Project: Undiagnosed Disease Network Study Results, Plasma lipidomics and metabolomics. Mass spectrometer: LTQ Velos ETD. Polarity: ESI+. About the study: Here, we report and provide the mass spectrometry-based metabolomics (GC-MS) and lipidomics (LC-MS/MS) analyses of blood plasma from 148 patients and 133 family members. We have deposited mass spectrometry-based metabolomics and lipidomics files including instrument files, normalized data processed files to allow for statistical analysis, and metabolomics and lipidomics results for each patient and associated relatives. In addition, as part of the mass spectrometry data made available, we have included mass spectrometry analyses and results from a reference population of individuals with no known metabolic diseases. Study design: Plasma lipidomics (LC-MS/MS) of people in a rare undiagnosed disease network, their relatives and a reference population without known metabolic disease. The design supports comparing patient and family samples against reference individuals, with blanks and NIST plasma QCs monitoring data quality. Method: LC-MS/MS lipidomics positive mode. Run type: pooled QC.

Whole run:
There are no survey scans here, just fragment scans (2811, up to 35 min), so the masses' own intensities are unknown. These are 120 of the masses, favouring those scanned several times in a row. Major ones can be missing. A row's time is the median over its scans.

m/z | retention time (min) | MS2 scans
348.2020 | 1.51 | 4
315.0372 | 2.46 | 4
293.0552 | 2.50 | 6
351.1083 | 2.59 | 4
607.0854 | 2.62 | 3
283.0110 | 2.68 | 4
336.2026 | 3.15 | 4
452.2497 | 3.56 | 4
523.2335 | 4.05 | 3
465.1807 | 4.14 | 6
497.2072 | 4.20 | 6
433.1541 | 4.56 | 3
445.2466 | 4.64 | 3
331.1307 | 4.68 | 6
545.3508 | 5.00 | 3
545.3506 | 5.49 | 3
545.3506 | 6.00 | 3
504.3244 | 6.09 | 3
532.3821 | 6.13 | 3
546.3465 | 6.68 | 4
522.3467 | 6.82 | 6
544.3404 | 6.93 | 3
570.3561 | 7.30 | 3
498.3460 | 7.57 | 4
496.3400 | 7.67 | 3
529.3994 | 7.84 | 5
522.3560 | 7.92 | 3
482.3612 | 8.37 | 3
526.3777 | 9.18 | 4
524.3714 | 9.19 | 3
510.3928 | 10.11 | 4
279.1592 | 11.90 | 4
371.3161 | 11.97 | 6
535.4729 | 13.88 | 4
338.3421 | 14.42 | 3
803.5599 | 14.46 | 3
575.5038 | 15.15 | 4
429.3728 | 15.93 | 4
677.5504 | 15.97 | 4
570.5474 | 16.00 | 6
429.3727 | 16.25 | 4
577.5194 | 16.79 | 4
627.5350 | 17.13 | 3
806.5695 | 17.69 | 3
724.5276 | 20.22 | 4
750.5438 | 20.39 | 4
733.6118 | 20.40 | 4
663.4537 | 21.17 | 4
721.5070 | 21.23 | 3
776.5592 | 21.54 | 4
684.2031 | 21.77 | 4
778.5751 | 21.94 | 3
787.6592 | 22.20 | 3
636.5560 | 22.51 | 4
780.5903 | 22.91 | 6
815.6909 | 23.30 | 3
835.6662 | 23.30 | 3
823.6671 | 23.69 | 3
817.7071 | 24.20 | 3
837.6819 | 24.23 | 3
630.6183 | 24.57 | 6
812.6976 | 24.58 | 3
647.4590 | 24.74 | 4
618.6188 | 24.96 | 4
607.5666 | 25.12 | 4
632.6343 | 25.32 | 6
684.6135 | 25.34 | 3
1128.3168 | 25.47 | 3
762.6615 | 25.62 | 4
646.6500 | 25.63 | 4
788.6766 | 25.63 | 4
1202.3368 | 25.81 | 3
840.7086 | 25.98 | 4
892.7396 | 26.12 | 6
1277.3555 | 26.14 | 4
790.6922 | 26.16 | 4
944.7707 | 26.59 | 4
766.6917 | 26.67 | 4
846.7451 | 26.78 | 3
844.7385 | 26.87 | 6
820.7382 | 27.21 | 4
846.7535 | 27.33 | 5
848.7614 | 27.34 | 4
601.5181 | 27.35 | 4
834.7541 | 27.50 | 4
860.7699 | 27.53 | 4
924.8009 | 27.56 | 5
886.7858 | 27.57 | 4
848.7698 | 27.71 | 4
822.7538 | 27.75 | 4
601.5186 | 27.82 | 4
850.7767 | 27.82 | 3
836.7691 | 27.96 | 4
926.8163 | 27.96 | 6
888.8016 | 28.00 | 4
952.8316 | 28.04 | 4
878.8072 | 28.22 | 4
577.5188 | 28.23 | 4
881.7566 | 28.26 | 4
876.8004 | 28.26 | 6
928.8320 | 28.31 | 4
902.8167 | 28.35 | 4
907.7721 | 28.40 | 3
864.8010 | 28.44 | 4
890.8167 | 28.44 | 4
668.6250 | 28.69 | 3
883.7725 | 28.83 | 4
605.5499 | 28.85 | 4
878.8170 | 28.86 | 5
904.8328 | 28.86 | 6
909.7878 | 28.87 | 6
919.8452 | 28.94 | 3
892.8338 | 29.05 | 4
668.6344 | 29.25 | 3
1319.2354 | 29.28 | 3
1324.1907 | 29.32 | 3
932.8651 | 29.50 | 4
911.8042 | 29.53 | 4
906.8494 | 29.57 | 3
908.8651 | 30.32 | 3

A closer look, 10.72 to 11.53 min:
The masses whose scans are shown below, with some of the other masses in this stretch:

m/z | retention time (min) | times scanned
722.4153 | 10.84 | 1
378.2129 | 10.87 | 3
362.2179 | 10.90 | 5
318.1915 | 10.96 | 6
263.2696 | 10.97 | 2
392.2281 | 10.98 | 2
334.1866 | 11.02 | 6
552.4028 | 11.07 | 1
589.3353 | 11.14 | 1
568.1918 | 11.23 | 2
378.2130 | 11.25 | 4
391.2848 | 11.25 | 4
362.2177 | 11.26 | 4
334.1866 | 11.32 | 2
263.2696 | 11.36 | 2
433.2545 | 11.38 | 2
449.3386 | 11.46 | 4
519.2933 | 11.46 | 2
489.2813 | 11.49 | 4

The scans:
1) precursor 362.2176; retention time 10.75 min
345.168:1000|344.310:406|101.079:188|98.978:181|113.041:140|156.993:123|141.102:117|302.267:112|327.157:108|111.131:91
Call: The ion is C17H32NO7+. This scan alone may not settle the call. Some main peaks are unassigned, so the spectrum may be mixed.

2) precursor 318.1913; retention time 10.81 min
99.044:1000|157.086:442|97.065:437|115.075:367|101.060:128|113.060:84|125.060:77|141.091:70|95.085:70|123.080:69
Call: Ion C15H28NO6+, likely [M+NH4]+ of C15H24O6; structure open.
Candidates for C15H24O6 [M+NH4]+, with the chance of each: 0.11 CC=COC1C(C2COC(C)(C)O2)OC2OC(C)(C)OC21 | 0.89 other
Annotated peaks: m/z 95.085 C7H11+ | m/z 97.065 C6H9O+ | m/z 99.044 C5H7O2+ | m/z 101.060 C5H9O2+ | m/z 113.060 C6H9O2+ | m/z 115.075 C6H11O2+ | m/z 123.080 C8H11O+ | m/z 125.060 C7H9O2+ | m/z 141.091 C8H13O2+ | m/z 157.086 C8H13O3+

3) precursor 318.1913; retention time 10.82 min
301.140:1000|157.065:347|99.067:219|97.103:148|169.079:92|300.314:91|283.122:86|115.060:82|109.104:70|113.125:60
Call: The ion is C15H28NO6+. This scan alone may not settle the call. Some main peaks are unassigned, so the spectrum may be mixed.

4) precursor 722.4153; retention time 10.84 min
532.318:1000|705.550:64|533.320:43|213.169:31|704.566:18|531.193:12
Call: Tentatively Antioxidant TH-1790, Cc1cc(C(C)(C)C)c(O)c(C)c1Cn1c(=O)n(Cc2c(C)cc(C(C)(C)C)c(O)c2C)c(=O)n(Cc2c(C)cc(C(C)(C)C)c(O)c2C)c1=O (C42H57N3O6, [M+Na]+). Likely class: Benzene and substituted derivatives. This scan alone may not settle the call.
Candidates for C42H57N3O6 [M+Na]+, with the chance of each: 0.52 Antioxidant TH-1790, Cc1cc(C(C)(C)C)c(O)c(C)c1Cn1c(=O)n(Cc2c(C)cc(C(C)(C)C)c(O)c2C)c(=O)n(Cc2c(C)cc(C(C)(C)C)c(O)c2C)c1=O | 0.03 CCc1cc(Cn2c(=O)n(Cc3cc(CC)c(O)c(C(C)(C)C)c3)c(=O)n(Cc3cc(CC)c(O)c(C(C)(C)C)c3)c2=O)cc(C(C)(C)C)c1O | 0.03 CC(C)c1cc(Cn2c(=O)n(Cc3cc(C(C)C)c(O)c(C(C)C)c3)c(=O)n(Cc3cc(C(C)C)c(O)c(C(C)C)c3)c2=O)cc(C(C)C)c1O | 0.42 other

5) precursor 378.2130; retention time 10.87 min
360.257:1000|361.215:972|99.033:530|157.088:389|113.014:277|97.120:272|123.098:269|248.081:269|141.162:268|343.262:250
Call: Unassigned.

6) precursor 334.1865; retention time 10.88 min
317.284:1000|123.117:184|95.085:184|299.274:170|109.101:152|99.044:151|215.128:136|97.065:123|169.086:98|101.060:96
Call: Ion formula probably C15H28NO7+. This spectrum alone may not be enough to confirm it.

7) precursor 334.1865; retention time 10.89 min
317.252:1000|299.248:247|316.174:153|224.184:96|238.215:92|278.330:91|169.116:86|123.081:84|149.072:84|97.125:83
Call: Small ions: 123.081 C8H11O+.

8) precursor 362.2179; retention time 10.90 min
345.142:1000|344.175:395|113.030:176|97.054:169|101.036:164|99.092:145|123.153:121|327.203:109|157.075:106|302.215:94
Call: The ion is C17H32NO7+. This scan alone may not settle the call. Some main peaks are unassigned, so the spectrum may be mixed.

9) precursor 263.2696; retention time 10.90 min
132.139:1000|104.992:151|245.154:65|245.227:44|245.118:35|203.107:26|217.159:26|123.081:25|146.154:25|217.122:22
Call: Ion formula probably C14H35N2O2+.
Annotated peaks: m/z 132.139 C7H18NO+

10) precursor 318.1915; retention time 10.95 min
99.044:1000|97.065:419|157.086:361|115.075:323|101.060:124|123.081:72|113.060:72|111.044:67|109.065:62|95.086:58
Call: Ion C15H28NO6+, likely [M+NH4]+ of C15H24O6; structure open.
Candidates for C15H24O6 [M+NH4]+, with the chance of each: 0.11 CC=COC1C(C2COC(C)(C)O2)OC2OC(C)(C)OC21 | 0.89 other
Annotated peaks: m/z 95.086 C7H11+ | m/z 97.065 C6H9O+ | m/z 99.044 C5H7O2+ | m/z 101.060 C5H9O2+ | m/z 109.065 C7H9O+ | m/z 111.044 C6H7O2+ | m/z 113.060 C6H9O2+ | m/z 115.075 C6H11O2+ | m/z 123.081 C8H11O+ | m/z 157.086 C8H13O3+

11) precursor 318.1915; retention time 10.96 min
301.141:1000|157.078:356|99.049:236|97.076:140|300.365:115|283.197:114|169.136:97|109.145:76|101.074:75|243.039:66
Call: The ion is C15H28NO6+. This scan alone may not settle the call. Some main peaks are unassigned, so the spectrum may be mixed.

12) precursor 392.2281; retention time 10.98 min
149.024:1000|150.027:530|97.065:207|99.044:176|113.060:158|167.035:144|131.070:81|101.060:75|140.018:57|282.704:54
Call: Small ions: 131.070 C6H11O3+, 113.060 C6H9O2+, 101.060 C5H9O2+, 99.044 C5H7O2+, 97.065 C6H9O+.

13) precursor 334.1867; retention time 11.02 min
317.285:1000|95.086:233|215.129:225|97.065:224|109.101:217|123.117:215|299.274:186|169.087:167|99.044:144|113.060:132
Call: Ion formula probably C15H28NO7+. This spectrum alone may not be enough to confirm it.
Annotated peaks: m/z 95.086 C7H11+ | m/z 97.065 C6H9O+ | m/z 99.044 C5H7O2+ | m/z 109.101 C8H13+ | m/z 113.060 C6H9O2+ | m/z 123.117 C9H15+ | m/z 169.087 C9H13O3+ | m/z 215.129 C11H19O4+

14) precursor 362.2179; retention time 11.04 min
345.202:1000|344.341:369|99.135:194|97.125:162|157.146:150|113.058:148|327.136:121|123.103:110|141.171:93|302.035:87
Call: The ion is C17H32NO7+. This scan alone may not settle the call. Some main peaks are unassigned, so the spectrum may be mixed.

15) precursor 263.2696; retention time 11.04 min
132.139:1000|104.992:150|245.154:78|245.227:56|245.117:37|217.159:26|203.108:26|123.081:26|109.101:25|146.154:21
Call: Ion formula probably C14H35N2O2+.
Annotated peaks: m/z 132.139 C7H18NO+

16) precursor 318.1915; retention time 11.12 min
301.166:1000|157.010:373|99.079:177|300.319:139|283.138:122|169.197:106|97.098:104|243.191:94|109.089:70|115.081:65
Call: The ion is C15H28NO6+. This scan alone may not settle the call. Some main peaks are unassigned, so the spectrum may be mixed.

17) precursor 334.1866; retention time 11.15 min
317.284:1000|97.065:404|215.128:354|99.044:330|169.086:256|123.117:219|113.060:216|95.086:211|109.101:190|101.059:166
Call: Ion formula probably C15H28NO7+. This spectrum alone may not be enough to confirm it.
Annotated peaks: m/z 95.086 C7H11+ | m/z 97.065 C6H9O+ | m/z 99.044 C5H7O2+ | m/z 101.059 C5H9O2+ | m/z 109.101 C8H13+ | m/z 113.060 C6H9O2+ | m/z 123.117 C9H15+ | m/z 169.086 C9H13O3+ | m/z 215.128 C11H19O4+

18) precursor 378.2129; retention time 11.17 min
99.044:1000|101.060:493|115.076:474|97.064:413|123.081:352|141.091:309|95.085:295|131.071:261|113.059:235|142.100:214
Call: Ion formula probably C17H32NO8+. This spectrum alone may not be enough to confirm it.
Annotated peaks: m/z 95.085 C7H11+ | m/z 97.064 C6H9O+ | m/z 99.044 C5H7O2+ | m/z 101.060 C5H9O2+ | m/z 113.059 C6H9O2+ | m/z 115.076 C6H11O2+ | m/z 123.081 C8H11O+ | m/z 131.071 C6H11O3+ | m/z 141.091 C8H13O2+

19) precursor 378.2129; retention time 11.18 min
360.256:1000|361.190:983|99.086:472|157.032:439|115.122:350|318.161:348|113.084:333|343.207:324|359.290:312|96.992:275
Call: No annotation.

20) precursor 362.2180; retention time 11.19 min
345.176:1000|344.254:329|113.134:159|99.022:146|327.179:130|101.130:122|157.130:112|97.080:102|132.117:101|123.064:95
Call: The ion is C17H32NO7+. This scan alone may not settle the call.

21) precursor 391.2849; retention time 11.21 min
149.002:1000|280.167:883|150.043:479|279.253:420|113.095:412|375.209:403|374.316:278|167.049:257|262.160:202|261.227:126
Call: Ion formula probably C24H39O4+. Some main peaks are unassigned, so the spectrum may be mixed.

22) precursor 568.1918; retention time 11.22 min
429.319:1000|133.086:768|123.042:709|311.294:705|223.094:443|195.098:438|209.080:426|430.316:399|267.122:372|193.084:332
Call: Likely siloxane background ion. This scan alone may not settle the call.

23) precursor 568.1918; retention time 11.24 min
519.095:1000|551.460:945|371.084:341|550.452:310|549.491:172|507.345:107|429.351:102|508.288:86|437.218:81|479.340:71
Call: Likely siloxane background ion. This scan alone may not settle the call.

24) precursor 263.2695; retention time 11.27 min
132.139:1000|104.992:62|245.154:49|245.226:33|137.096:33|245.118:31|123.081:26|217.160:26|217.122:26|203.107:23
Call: Ion formula probably C14H35N2O2+.
Annotated peaks: m/z 132.139 C7H18NO+

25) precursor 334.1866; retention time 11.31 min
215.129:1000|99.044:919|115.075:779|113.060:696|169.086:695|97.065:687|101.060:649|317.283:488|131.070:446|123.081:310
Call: Candidate ion formulas, none certain: C15H28NO7+, score 0.63. If C15H28NO7+: fragments: 215.129 C11H19O4+, 169.086 C9H13O3+, 131.070 C6H11O3+, 123.081 C8H11O+, 115.075 C6H11O2+, 113.060 C6H9O2+, 101.060 C5H9O2+, 99.044 C5H7O2+, 97.065 C6H9O+.

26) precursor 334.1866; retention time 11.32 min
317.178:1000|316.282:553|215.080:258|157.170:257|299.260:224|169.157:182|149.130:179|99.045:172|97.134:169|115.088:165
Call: Small ions: 157.170 C9H21N2+, 99.045 C5H7O2+.

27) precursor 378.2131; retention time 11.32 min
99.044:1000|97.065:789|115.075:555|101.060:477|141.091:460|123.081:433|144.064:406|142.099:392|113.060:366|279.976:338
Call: Ion formula probably C17H32NO8+. This spectrum alone may not be enough to confirm it.
Annotated peaks: m/z 97.065 C6H9O+ | m/z 99.044 C5H7O2+ | m/z 101.060 C5H9O2+ | m/z 113.060 C6H9O2+ | m/z 115.075 C6H11O2+ | m/z 123.081 C8H11O+ | m/z 141.091 C8H13O2+

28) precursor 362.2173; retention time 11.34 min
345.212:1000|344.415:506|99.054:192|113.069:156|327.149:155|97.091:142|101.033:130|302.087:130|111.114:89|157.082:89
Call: The ion is C17H32NO7+. This scan alone may not settle the call.

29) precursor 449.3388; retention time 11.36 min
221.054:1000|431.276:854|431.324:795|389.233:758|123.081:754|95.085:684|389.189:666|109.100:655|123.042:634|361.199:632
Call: Ion formula probably C26H45N2O4+. This scan alone may not settle the call.

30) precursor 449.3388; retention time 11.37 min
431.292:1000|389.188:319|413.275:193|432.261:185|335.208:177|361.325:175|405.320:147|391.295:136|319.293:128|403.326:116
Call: Ion formula probably C26H45N2O4+. This scan alone may not settle the call. Some main peaks are unassigned, so the spectrum may be mixed.

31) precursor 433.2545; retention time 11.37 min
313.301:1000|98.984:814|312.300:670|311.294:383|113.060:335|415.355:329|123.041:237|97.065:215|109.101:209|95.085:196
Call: Small ions: 113.060 C6H9O2+, 109.101 C8H13+, 97.065 C6H9O+.

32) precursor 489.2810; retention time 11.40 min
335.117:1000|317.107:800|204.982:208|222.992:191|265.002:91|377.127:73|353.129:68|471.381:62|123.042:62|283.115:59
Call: Ion formula probably C26H42NaO7+. This scan alone may not settle the call. Some main peaks are unassigned, so the spectrum may be mixed.

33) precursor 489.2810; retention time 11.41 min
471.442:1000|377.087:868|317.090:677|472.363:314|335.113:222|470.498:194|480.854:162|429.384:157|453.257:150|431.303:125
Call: Ion formula probably C26H42NaO7+. This scan alone may not settle the call. Some main peaks are unassigned, so the spectrum may be mixed.

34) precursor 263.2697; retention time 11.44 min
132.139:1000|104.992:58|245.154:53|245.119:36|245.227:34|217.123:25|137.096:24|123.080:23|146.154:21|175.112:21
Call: Ion formula probably C14H35N2O2+.
Annotated peaks: m/z 132.139 C7H18NO+

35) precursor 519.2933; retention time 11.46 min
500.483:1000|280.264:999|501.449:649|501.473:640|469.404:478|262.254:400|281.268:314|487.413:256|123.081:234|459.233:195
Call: Ion formula probably C27H44NaO8+.

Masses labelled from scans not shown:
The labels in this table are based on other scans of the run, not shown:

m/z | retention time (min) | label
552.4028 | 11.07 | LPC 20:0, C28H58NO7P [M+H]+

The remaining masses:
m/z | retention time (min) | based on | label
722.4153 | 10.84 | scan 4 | tentatively Antioxidant TH-1790, C42H57N3O6 [M+Na]+, usually a lab contaminant
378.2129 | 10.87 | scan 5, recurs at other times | unlabelled (perhaps background, or a peak's tail)
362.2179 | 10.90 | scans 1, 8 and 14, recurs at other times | probably C17H32NO7+ (the spectrum may be mixed) (perhaps background, or a peak's tail)
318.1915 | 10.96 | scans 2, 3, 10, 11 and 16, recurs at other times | probably C15H24O6 [M+NH4]+ (perhaps background, or a peak's tail)
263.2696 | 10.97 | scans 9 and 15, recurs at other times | tentatively C14H35N2O2+ (perhaps background, or a peak's tail)
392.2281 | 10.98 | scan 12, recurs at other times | unlabelled (perhaps background, or a peak's tail)
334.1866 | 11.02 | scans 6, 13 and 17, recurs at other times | tentatively C15H28NO7+ (perhaps background, or a peak's tail)
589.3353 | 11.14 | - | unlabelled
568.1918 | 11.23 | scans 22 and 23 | probably a siloxane background ion
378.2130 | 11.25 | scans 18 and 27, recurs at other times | tentatively C17H32NO8+ (perhaps background, or a peak's tail)
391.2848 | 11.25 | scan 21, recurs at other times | tentatively C24H39O4+ (the spectrum may be mixed) (perhaps background, or a peak's tail)
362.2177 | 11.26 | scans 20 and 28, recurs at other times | probably C17H32NO7+ (perhaps background, or a peak's tail)
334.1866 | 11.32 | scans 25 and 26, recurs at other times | unlabelled (perhaps background, or a peak's tail)
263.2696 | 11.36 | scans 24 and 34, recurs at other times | tentatively C14H35N2O2+ (perhaps background, or a peak's tail)
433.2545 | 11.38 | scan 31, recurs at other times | unlabelled (perhaps background, or a peak's tail)
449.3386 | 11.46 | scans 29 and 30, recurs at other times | tentatively C26H45N2O4+ (perhaps background, or a peak's tail)
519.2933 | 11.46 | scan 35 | tentatively C27H44NaO8+
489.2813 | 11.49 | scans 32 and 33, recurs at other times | tentatively C26H42NaO7+ (the spectrum may be mixed) (perhaps background, or a peak's tail)